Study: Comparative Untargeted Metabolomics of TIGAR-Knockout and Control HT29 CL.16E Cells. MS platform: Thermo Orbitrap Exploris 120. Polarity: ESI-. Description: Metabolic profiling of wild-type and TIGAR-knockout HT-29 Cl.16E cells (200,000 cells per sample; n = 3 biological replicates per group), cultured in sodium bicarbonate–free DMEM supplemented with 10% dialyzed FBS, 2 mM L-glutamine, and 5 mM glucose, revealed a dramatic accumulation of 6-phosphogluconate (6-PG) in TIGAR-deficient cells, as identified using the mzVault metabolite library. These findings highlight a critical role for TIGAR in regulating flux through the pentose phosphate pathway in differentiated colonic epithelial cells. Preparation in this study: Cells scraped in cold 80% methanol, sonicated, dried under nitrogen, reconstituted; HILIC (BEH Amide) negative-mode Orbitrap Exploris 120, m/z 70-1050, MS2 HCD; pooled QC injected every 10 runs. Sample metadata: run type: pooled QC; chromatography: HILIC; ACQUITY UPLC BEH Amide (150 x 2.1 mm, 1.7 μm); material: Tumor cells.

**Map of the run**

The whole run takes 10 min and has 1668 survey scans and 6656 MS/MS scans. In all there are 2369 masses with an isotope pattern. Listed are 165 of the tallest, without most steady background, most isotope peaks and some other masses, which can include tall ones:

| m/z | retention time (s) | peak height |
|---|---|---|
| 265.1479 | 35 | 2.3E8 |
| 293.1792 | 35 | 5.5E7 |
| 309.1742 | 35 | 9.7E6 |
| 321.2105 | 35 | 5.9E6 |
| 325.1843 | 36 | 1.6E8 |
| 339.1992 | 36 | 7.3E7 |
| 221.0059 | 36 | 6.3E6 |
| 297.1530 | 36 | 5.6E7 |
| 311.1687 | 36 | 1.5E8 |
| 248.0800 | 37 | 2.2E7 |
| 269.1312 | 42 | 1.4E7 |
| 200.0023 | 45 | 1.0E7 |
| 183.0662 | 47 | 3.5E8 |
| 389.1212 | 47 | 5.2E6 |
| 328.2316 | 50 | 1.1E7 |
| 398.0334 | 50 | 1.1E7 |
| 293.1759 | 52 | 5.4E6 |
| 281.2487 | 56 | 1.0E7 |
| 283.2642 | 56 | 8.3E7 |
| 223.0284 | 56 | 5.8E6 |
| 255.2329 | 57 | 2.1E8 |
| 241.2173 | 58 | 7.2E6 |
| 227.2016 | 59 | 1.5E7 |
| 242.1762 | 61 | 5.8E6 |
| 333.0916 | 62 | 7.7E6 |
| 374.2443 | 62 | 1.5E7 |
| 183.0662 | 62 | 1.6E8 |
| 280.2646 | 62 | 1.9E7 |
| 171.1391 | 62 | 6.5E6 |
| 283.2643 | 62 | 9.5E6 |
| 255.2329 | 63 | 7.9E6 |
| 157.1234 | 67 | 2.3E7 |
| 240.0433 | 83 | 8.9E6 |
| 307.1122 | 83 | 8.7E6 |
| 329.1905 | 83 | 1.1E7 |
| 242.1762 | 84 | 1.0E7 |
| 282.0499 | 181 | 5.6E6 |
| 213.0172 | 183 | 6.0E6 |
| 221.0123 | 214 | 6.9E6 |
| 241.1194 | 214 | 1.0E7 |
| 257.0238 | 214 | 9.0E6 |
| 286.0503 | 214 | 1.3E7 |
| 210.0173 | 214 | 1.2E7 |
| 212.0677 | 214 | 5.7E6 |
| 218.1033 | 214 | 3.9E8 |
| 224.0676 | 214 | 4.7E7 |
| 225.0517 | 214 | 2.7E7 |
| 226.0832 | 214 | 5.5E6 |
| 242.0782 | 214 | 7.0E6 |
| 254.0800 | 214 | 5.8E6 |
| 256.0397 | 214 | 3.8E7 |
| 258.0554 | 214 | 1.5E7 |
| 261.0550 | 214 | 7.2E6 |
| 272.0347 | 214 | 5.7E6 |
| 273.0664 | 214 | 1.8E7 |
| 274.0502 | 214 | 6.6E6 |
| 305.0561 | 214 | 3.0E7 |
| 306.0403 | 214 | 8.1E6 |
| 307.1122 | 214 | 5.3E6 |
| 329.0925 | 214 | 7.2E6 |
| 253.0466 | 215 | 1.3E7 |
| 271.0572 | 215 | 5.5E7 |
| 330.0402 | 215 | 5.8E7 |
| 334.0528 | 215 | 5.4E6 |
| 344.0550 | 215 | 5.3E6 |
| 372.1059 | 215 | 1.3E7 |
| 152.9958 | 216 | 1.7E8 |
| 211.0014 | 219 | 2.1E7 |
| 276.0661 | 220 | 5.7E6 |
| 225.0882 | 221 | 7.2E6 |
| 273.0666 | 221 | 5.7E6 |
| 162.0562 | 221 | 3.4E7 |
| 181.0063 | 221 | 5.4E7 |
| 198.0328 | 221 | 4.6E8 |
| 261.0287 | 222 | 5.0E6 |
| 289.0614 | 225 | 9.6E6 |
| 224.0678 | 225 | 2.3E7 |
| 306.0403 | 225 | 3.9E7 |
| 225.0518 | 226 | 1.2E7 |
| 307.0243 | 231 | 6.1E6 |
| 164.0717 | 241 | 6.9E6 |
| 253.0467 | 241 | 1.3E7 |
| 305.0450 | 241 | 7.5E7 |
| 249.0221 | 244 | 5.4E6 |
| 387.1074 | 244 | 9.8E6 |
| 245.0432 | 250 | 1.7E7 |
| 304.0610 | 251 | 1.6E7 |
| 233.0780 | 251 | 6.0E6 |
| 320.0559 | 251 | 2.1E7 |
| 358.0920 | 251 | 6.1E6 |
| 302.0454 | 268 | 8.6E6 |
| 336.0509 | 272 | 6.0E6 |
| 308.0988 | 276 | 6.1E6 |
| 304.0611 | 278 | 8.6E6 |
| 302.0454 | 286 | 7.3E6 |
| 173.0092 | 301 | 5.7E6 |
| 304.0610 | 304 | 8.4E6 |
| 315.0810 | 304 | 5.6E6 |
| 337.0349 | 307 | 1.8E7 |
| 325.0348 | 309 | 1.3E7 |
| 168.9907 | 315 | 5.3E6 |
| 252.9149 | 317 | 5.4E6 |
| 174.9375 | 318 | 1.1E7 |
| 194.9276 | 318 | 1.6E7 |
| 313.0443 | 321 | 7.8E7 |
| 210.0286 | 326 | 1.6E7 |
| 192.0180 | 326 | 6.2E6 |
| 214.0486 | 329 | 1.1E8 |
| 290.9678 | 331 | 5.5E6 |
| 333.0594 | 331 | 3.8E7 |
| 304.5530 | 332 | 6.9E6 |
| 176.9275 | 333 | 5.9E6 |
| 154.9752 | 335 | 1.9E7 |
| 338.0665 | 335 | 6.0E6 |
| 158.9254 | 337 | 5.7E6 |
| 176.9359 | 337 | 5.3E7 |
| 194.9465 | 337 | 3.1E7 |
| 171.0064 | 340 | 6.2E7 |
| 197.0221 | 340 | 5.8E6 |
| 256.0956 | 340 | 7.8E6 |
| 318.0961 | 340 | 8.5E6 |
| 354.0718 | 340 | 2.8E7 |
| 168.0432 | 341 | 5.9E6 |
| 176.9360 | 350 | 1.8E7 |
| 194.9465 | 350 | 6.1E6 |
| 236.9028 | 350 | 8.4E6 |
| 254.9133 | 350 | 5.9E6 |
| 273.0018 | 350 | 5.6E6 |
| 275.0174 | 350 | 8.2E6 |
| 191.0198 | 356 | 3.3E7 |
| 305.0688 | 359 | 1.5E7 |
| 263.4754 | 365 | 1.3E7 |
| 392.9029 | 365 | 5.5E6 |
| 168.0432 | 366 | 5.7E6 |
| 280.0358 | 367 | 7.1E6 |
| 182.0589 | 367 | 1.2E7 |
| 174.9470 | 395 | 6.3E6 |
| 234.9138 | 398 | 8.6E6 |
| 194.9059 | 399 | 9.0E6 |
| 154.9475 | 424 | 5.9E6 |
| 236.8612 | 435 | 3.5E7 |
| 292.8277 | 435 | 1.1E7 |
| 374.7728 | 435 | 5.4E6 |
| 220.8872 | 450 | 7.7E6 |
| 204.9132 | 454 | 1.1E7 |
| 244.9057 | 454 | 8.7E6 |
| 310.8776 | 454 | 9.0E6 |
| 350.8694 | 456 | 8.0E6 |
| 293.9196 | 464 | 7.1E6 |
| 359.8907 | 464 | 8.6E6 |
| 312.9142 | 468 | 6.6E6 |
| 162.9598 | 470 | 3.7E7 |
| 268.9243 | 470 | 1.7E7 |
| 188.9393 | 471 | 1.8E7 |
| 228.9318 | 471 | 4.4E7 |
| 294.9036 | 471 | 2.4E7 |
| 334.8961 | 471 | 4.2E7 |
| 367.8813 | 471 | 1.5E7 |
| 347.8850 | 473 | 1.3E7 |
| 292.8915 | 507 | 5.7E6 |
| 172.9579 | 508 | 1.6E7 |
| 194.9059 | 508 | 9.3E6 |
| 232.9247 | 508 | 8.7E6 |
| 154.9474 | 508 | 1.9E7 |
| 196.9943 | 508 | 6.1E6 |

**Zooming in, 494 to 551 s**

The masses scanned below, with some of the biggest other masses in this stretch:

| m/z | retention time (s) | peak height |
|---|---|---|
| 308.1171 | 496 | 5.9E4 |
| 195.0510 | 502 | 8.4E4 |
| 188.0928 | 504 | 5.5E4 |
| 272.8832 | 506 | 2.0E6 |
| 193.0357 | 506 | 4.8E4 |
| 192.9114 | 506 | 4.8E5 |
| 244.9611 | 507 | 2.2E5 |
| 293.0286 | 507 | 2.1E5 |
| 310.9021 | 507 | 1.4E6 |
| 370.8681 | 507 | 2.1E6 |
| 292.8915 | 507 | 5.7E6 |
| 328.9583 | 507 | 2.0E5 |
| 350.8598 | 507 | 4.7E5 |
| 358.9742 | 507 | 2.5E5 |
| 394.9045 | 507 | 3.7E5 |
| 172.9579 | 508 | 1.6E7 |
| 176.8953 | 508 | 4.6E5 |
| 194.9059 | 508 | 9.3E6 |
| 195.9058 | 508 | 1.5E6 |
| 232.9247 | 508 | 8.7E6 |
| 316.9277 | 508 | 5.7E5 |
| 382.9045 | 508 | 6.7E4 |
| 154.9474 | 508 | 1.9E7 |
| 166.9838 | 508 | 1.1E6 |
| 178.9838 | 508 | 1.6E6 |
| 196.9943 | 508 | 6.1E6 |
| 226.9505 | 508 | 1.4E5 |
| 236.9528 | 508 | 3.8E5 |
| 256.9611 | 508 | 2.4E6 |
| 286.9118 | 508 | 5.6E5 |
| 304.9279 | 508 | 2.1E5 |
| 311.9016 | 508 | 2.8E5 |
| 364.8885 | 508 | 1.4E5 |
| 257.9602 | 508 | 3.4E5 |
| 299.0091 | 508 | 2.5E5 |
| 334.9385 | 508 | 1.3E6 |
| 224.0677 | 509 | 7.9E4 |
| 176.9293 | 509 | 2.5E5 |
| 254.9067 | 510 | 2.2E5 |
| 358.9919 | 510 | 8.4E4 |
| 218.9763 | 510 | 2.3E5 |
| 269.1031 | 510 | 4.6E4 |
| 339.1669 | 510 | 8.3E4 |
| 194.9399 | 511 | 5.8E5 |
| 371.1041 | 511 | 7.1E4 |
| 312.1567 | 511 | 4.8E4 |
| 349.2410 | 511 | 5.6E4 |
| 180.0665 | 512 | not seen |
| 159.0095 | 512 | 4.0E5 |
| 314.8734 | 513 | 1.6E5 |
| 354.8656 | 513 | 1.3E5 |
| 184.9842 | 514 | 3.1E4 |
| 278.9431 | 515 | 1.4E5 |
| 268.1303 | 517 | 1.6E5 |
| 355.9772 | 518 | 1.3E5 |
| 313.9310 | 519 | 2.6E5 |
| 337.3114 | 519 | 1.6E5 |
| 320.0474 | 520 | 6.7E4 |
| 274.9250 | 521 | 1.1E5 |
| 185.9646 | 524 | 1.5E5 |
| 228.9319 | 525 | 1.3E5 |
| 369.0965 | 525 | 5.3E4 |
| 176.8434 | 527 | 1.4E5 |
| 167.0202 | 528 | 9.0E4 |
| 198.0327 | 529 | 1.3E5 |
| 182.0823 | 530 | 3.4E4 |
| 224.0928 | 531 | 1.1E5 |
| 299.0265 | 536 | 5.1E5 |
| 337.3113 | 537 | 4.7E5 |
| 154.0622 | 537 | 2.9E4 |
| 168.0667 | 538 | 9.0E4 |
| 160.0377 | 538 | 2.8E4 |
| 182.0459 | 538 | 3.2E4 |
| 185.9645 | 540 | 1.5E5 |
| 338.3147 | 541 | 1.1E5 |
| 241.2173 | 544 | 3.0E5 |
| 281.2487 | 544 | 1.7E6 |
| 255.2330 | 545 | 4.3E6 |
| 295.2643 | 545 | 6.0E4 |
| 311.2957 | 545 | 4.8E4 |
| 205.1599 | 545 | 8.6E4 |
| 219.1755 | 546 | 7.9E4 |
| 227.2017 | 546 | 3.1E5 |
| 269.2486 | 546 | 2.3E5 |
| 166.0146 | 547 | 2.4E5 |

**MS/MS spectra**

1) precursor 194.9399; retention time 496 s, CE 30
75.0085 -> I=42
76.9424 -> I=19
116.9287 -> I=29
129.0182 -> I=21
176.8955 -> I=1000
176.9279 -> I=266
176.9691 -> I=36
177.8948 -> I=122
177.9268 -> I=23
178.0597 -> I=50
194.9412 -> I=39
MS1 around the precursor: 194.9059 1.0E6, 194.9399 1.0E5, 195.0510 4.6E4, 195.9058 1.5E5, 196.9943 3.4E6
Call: Likely inorganic or metal-containing ion. Confidence 0.80. The spectrum may be mixed.

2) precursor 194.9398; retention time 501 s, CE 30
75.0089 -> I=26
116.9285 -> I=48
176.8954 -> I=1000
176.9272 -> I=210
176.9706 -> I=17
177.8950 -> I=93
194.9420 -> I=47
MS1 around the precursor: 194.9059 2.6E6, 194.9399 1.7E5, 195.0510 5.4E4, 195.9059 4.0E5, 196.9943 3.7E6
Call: Likely inorganic or metal-containing ion. Confidence 0.80. The spectrum may be mixed.

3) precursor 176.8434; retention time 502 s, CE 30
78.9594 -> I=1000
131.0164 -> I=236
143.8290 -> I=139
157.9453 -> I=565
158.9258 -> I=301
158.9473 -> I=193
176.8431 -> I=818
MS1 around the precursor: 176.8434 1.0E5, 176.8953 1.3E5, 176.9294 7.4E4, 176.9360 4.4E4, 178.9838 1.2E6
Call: Likely inorganic or metal-containing ion. Confidence 0.65. The spectrum may be mixed.

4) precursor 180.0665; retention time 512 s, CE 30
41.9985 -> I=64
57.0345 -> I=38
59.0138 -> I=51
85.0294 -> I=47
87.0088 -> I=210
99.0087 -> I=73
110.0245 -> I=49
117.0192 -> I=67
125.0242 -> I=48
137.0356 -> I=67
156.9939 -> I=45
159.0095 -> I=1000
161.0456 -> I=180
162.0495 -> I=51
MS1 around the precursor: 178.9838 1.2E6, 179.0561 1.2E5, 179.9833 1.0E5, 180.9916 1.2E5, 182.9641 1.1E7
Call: Low-mass fragments fit 99.0087 C4H3O3-, 87.0088 C3H3O3-, 59.0138 C2H3O2-.

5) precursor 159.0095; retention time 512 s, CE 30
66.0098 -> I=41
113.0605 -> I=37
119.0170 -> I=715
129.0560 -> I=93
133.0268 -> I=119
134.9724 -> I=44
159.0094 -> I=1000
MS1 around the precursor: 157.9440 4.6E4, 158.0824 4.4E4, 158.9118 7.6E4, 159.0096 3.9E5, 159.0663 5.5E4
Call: Unassigned.

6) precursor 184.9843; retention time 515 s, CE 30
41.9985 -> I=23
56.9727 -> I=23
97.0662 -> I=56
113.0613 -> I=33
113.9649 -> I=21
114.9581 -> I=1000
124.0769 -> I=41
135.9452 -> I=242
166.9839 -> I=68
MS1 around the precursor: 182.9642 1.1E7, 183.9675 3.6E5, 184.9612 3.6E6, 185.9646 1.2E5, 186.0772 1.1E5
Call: Likely inorganic or metal-containing ion. Confidence 0.80. The spectrum may be mixed.

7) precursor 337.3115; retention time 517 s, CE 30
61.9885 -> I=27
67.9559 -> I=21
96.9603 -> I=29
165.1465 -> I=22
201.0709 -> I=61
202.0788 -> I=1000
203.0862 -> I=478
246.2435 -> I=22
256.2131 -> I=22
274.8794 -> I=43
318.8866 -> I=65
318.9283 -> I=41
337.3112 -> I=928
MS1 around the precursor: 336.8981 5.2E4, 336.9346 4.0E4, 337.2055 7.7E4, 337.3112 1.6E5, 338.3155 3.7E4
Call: The ion is C22H41O2-. Much of the strong signal is not assigned to this ion. The spectrum may be mixed.

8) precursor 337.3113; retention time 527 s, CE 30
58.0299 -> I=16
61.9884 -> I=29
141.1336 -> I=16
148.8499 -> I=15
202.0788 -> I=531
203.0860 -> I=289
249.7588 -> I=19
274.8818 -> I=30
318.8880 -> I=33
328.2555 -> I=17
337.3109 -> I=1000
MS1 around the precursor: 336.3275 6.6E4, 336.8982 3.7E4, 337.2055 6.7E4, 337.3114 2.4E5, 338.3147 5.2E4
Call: The ion is C22H41O2-.

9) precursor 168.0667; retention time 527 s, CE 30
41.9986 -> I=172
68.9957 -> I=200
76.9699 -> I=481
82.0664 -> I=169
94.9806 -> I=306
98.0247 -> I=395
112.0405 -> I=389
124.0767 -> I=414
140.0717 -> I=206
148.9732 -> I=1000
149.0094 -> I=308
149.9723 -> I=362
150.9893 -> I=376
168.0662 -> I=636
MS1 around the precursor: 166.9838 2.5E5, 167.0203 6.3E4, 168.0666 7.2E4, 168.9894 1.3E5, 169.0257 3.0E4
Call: Best ion formula, uncertain: C8H10NO3-. A better scan would help confirm this.

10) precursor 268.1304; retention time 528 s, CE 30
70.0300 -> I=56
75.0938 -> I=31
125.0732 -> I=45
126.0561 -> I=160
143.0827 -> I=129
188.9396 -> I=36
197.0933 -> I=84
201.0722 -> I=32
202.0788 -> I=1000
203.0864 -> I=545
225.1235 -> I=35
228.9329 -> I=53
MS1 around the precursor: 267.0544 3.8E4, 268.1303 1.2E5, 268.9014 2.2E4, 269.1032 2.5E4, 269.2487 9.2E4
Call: Low-mass fragments fit 143.0827 C6H11N2O2-, 126.0561 C6H8NO2-, 70.0300 C3H4NO-.

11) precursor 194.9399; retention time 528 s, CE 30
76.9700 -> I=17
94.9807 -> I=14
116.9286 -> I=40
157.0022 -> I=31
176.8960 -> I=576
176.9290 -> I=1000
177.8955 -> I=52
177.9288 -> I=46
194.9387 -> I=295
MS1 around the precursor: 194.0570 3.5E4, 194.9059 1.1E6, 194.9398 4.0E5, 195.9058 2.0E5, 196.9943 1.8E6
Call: Likely inorganic or metal-containing ion. Confidence 0.80. The spectrum may be mixed.

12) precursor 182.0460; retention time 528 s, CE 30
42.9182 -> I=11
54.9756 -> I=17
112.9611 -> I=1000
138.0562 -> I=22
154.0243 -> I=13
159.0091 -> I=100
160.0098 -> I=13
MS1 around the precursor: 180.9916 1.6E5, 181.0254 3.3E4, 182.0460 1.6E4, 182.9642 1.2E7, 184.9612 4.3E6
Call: Best ion formula, uncertain: C8H8NO4-. Another ion of the same compound would help confirm this. Much of the strong signal is not assigned to this ion. The spectrum may be mixed.

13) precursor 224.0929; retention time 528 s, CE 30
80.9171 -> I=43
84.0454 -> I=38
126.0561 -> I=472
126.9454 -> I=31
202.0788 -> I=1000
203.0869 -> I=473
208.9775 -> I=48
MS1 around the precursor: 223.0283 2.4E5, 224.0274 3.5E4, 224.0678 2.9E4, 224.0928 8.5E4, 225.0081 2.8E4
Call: Best ion formula, uncertain: C11H14NO4-. Another ion of the same compound would help confirm this. Much of the strong signal is not assigned to this ion. The spectrum may be mixed.

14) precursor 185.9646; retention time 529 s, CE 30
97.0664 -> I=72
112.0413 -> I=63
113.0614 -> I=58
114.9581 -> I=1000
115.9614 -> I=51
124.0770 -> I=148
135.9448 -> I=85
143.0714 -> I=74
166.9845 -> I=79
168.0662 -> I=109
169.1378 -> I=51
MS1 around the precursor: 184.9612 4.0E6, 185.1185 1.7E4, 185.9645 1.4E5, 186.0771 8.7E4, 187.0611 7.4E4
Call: Not annotated.

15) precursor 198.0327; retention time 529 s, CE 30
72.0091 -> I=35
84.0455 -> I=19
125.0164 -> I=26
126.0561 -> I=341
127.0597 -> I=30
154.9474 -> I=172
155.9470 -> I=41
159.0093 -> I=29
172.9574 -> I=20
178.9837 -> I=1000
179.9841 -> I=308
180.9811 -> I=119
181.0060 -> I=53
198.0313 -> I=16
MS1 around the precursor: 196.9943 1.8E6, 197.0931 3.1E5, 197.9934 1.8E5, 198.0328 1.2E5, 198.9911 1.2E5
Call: Likely inorganic or metal-containing ion. Confidence 0.80. The spectrum may be mixed.

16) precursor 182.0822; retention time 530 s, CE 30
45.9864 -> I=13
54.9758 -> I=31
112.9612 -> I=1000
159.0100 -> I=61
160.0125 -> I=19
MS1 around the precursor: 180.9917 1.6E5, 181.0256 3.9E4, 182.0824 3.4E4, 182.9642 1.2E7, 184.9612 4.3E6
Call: Best ion formula, uncertain: C9H12NO3-. Another ion of the same compound would help confirm this. Much of the strong signal is not assigned to this ion. The spectrum may be mixed.

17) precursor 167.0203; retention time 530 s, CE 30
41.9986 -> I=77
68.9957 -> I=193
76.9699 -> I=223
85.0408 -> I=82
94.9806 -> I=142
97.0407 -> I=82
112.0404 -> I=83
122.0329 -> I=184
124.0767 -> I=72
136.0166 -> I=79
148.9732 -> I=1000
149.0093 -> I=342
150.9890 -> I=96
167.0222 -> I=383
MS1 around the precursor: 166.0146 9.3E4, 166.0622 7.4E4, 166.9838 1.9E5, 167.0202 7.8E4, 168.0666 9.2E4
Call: Mass differences fit H2O to 149.0093. Low-mass fragments fit 112.0404 C5H6NO2-. The spectrum may be mixed.

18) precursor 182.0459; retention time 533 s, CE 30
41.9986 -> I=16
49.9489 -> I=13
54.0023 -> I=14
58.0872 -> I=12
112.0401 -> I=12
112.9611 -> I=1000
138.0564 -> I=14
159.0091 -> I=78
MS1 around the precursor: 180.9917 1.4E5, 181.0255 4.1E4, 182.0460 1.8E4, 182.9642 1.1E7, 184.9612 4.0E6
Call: Best ion formula, uncertain: C8H8NO4-. Another ion of the same compound would help confirm this. Much of the strong signal is not assigned to this ion. The spectrum may be mixed.

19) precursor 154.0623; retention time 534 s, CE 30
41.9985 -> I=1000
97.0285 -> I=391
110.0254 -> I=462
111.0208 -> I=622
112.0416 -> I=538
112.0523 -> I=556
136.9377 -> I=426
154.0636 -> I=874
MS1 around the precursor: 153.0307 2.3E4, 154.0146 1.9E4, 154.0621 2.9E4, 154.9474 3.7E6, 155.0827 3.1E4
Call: The ion is C6H8N3O2-. Confidence 0.98.
Fragment ions:
- m/z 154.0636 C6H8N3O2- precursor
- m/z 112.0523 C4H6N3O- loss of C2H2O
- m/z 111.0208 C4H3N2O2- loss of C2H5N
- m/z 110.0254 C5H4NO2- loss of CH4N2
- m/z 41.9985 CNO-

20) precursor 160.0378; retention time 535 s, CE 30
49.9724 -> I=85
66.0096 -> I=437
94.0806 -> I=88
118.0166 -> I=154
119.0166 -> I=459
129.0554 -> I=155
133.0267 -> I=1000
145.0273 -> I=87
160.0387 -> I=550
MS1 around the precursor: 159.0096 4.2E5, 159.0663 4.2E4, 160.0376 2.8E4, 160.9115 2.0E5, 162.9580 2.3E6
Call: Likely formula C5H3N7 ([M-H]-, ion C5H2N7-). Confidence 0.91.
Candidates for C5H3N7 [M-H]-, with the chance of each:
- N#CNc1nc(N)nc(C#N)n1 (in silico) 6%
- [4-(cyanoamino)-1,3,5-triazin-2-yl]cyanamide, N#CNc1ncnc(NC#N)n1 6%
- other 88%

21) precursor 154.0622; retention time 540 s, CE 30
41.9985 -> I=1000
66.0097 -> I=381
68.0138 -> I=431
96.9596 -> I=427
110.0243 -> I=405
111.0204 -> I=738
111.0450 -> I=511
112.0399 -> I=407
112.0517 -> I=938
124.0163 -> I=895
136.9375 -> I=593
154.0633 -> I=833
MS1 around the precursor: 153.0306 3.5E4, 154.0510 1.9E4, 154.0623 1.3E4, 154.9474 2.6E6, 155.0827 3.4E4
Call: The ion is C6H8N3O2-. Confidence 0.99.
Fragment ions:
- m/z 154.0633 C6H8N3O2- precursor
- m/z 112.0517 C4H6N3O- loss of C2H2O
- m/z 112.0399 C5H6NO2- loss of CH2N2
- m/z 111.0204 C4H3N2O2- loss of C2H5N
- m/z 110.0243 C5H4NO2- loss of CH4N2
- m/z 68.0138 C3H2NO- loss of C3H6N2O
- m/z 41.9985 CNO-

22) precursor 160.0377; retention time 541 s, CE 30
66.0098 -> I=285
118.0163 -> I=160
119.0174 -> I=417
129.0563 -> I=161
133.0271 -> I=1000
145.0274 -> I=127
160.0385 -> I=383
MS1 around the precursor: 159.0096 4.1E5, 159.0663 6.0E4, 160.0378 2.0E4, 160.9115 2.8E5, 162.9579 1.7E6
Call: Likely formula C5H3N7 ([M-H]-, ion C5H2N7-). Confidence 0.91.
Candidates for C5H3N7 [M-H]-, with the chance of each:
- N#CNc1nc(N)nc(C#N)n1 (in silico) 6%
- [4-(cyanoamino)-1,3,5-triazin-2-yl]cyanamide, N#CNc1ncnc(NC#N)n1 6%
- other 88%

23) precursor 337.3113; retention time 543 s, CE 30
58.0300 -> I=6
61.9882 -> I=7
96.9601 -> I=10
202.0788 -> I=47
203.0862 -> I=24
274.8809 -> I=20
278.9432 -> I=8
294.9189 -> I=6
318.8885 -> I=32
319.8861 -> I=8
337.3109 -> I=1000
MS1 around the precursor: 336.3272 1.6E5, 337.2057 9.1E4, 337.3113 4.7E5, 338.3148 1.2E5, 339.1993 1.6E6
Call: The ion is C22H41O2-.

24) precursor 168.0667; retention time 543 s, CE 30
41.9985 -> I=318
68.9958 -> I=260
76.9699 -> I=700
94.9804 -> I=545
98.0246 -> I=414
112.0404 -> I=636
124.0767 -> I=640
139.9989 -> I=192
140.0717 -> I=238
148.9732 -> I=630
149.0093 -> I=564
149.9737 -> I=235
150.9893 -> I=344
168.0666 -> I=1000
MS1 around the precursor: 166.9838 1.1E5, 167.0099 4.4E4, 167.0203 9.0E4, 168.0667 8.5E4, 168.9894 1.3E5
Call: Best ion formula, uncertain: C8H10NO3-. A better scan would help confirm this.

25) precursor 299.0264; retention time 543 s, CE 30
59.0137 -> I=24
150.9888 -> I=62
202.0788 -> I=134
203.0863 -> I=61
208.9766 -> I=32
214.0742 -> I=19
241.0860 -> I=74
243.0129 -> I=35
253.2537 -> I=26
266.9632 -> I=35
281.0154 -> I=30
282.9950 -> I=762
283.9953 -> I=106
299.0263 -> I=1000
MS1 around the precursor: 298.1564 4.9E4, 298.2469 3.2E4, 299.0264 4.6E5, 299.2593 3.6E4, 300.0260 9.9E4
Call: Tentative formulas, best first: C8H11O12-, score 0.34; C12H12ClN2O3S-, score 0.15.

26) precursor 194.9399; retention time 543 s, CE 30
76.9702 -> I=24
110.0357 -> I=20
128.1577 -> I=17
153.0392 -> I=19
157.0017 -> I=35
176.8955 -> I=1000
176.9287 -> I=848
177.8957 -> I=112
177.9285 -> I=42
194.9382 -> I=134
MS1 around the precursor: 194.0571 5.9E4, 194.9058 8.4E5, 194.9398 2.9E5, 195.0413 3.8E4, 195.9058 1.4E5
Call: Likely inorganic or metal-containing ion. Confidence 0.80. The spectrum may be mixed.

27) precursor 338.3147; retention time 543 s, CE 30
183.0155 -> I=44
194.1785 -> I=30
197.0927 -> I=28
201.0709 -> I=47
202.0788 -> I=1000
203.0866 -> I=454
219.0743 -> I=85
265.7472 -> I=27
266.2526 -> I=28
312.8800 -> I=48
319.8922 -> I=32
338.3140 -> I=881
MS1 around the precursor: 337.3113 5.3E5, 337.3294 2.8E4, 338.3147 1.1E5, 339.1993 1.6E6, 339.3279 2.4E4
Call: The ion is C22H41O2-. The selected precursor is its M+1 isotope peak.

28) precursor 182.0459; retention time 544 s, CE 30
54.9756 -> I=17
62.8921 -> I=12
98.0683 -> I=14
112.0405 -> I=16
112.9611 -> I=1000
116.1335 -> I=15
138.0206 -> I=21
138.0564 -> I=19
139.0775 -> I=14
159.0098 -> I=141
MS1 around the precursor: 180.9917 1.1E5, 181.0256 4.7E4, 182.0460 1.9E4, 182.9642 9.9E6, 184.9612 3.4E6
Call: Best ion formula, uncertain: C8H8NO4-. Another ion of the same compound would help confirm this. Much of the strong signal is not assigned to this ion. The spectrum may be mixed.

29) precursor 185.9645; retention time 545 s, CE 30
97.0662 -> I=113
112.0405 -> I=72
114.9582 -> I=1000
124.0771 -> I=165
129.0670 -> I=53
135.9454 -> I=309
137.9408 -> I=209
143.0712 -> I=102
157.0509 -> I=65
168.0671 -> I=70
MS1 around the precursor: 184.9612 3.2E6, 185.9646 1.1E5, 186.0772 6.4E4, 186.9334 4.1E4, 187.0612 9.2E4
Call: Unknown.

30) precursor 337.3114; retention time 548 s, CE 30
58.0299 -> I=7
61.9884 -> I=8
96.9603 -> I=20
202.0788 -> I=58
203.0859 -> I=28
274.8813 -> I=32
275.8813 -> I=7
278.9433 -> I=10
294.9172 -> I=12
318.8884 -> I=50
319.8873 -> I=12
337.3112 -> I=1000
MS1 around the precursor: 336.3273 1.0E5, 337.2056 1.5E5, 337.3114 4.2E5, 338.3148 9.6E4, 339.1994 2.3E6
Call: The ion is C22H41O2-.

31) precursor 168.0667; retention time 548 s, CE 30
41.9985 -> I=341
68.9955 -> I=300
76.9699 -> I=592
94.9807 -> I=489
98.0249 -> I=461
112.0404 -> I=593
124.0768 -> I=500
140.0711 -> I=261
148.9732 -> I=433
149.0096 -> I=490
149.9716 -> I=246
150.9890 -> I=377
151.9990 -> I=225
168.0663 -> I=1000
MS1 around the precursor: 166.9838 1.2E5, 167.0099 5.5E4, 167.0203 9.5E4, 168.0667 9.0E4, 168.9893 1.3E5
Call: Best ion formula, uncertain: C8H10NO3-. A better scan would help confirm this.

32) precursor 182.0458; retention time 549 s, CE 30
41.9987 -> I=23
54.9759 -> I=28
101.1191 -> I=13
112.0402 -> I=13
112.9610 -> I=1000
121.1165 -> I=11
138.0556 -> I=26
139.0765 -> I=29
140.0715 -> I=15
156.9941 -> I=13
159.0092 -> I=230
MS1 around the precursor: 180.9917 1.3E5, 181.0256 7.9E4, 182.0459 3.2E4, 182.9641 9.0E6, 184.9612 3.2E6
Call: Best ion formula, uncertain: C8H8NO4-. Another ion of the same compound would help confirm this. Much of the strong signal is not assigned to this ion. The spectrum may be mixed.

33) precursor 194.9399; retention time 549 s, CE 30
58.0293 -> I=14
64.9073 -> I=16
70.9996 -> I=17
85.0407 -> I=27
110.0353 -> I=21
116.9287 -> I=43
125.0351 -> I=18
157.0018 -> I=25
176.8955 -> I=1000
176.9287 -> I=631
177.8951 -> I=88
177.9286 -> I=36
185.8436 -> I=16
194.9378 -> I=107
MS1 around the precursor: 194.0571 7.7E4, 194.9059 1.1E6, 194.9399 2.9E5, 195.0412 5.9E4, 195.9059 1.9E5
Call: Likely inorganic or metal-containing ion. Confidence 0.80. The spectrum may be mixed.

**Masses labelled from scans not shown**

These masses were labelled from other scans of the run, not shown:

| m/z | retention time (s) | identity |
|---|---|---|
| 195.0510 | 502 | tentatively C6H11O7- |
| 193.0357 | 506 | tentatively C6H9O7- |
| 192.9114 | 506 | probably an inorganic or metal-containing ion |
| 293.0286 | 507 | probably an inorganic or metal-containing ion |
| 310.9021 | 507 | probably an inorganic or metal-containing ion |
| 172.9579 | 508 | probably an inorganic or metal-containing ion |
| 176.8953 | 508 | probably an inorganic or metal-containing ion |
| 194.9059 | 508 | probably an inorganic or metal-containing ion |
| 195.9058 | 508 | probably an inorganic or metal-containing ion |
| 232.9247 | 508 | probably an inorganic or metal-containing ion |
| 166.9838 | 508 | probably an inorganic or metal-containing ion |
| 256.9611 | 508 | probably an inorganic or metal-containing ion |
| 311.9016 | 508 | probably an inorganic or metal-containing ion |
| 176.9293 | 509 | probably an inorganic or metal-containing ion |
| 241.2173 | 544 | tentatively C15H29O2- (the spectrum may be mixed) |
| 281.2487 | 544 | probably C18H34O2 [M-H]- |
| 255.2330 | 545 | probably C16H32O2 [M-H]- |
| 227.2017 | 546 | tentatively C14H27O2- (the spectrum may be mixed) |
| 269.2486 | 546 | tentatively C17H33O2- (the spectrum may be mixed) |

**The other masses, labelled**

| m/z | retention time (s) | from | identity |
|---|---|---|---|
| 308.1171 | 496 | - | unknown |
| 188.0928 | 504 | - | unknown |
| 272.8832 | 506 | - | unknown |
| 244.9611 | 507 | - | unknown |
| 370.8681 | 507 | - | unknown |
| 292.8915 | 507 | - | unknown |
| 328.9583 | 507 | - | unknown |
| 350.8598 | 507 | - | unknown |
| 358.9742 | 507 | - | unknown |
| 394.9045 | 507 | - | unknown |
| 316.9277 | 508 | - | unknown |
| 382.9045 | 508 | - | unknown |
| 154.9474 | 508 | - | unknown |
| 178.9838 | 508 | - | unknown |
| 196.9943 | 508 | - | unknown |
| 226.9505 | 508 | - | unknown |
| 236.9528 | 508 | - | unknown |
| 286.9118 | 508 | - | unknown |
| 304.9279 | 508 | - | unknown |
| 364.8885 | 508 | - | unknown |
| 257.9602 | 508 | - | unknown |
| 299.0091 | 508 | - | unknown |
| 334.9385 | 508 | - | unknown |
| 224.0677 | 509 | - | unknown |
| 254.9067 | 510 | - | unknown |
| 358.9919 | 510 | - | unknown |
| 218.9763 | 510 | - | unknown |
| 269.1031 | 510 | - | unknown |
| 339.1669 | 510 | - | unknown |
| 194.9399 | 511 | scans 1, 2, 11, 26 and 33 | probably an inorganic or metal-containing ion |
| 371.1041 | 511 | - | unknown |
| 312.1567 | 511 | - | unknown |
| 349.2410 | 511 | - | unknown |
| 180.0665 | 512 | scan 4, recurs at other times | unknown (perhaps background, or a peak's tail) |
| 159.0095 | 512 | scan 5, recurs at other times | unknown (perhaps background, or a peak's tail) |
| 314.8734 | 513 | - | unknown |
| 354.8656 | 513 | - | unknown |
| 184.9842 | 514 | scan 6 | probably an inorganic or metal-containing ion |
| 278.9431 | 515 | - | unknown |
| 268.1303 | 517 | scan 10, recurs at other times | unknown (perhaps background, or a peak's tail) |
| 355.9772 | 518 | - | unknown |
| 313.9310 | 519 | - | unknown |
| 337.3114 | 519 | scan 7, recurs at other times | probably C22H41O2- (the spectrum may be mixed) (perhaps background, or a peak's tail) |
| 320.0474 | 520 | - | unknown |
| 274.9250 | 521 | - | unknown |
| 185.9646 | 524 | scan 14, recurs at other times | unknown (perhaps background, or a peak's tail) |
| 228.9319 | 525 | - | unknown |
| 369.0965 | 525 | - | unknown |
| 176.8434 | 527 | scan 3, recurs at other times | probably an inorganic or metal-containing ion (perhaps background, or a peak's tail) |
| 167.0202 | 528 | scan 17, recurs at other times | unknown (perhaps background, or a peak's tail) |
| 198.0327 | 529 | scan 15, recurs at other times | probably an inorganic or metal-containing ion (perhaps background, or a peak's tail) |
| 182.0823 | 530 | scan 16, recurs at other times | tentatively C9H12NO3- (the spectrum may be mixed) (perhaps background, or a peak's tail) |
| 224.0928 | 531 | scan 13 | tentatively C11H14NO4- (the spectrum may be mixed) |
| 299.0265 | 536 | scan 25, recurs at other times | unknown (perhaps background, or a peak's tail) |
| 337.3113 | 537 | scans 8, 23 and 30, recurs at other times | probably C22H41O2- (perhaps background, or a peak's tail) |
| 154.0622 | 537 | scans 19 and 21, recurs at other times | C6H8N3O2- (perhaps background, or a peak's tail) |
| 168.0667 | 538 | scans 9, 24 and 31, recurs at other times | tentatively C8H10NO3- (perhaps background, or a peak's tail) |
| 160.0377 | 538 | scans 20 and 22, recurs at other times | probably C5H3N7 [M-H]- (perhaps background, or a peak's tail) |
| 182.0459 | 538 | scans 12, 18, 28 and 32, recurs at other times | tentatively C8H8NO4- (the spectrum may be mixed) (perhaps background, or a peak's tail) |
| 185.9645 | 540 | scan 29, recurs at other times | unknown (perhaps background, or a peak's tail) |
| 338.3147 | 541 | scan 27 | perhaps an isotope peak of C22H41O2- |
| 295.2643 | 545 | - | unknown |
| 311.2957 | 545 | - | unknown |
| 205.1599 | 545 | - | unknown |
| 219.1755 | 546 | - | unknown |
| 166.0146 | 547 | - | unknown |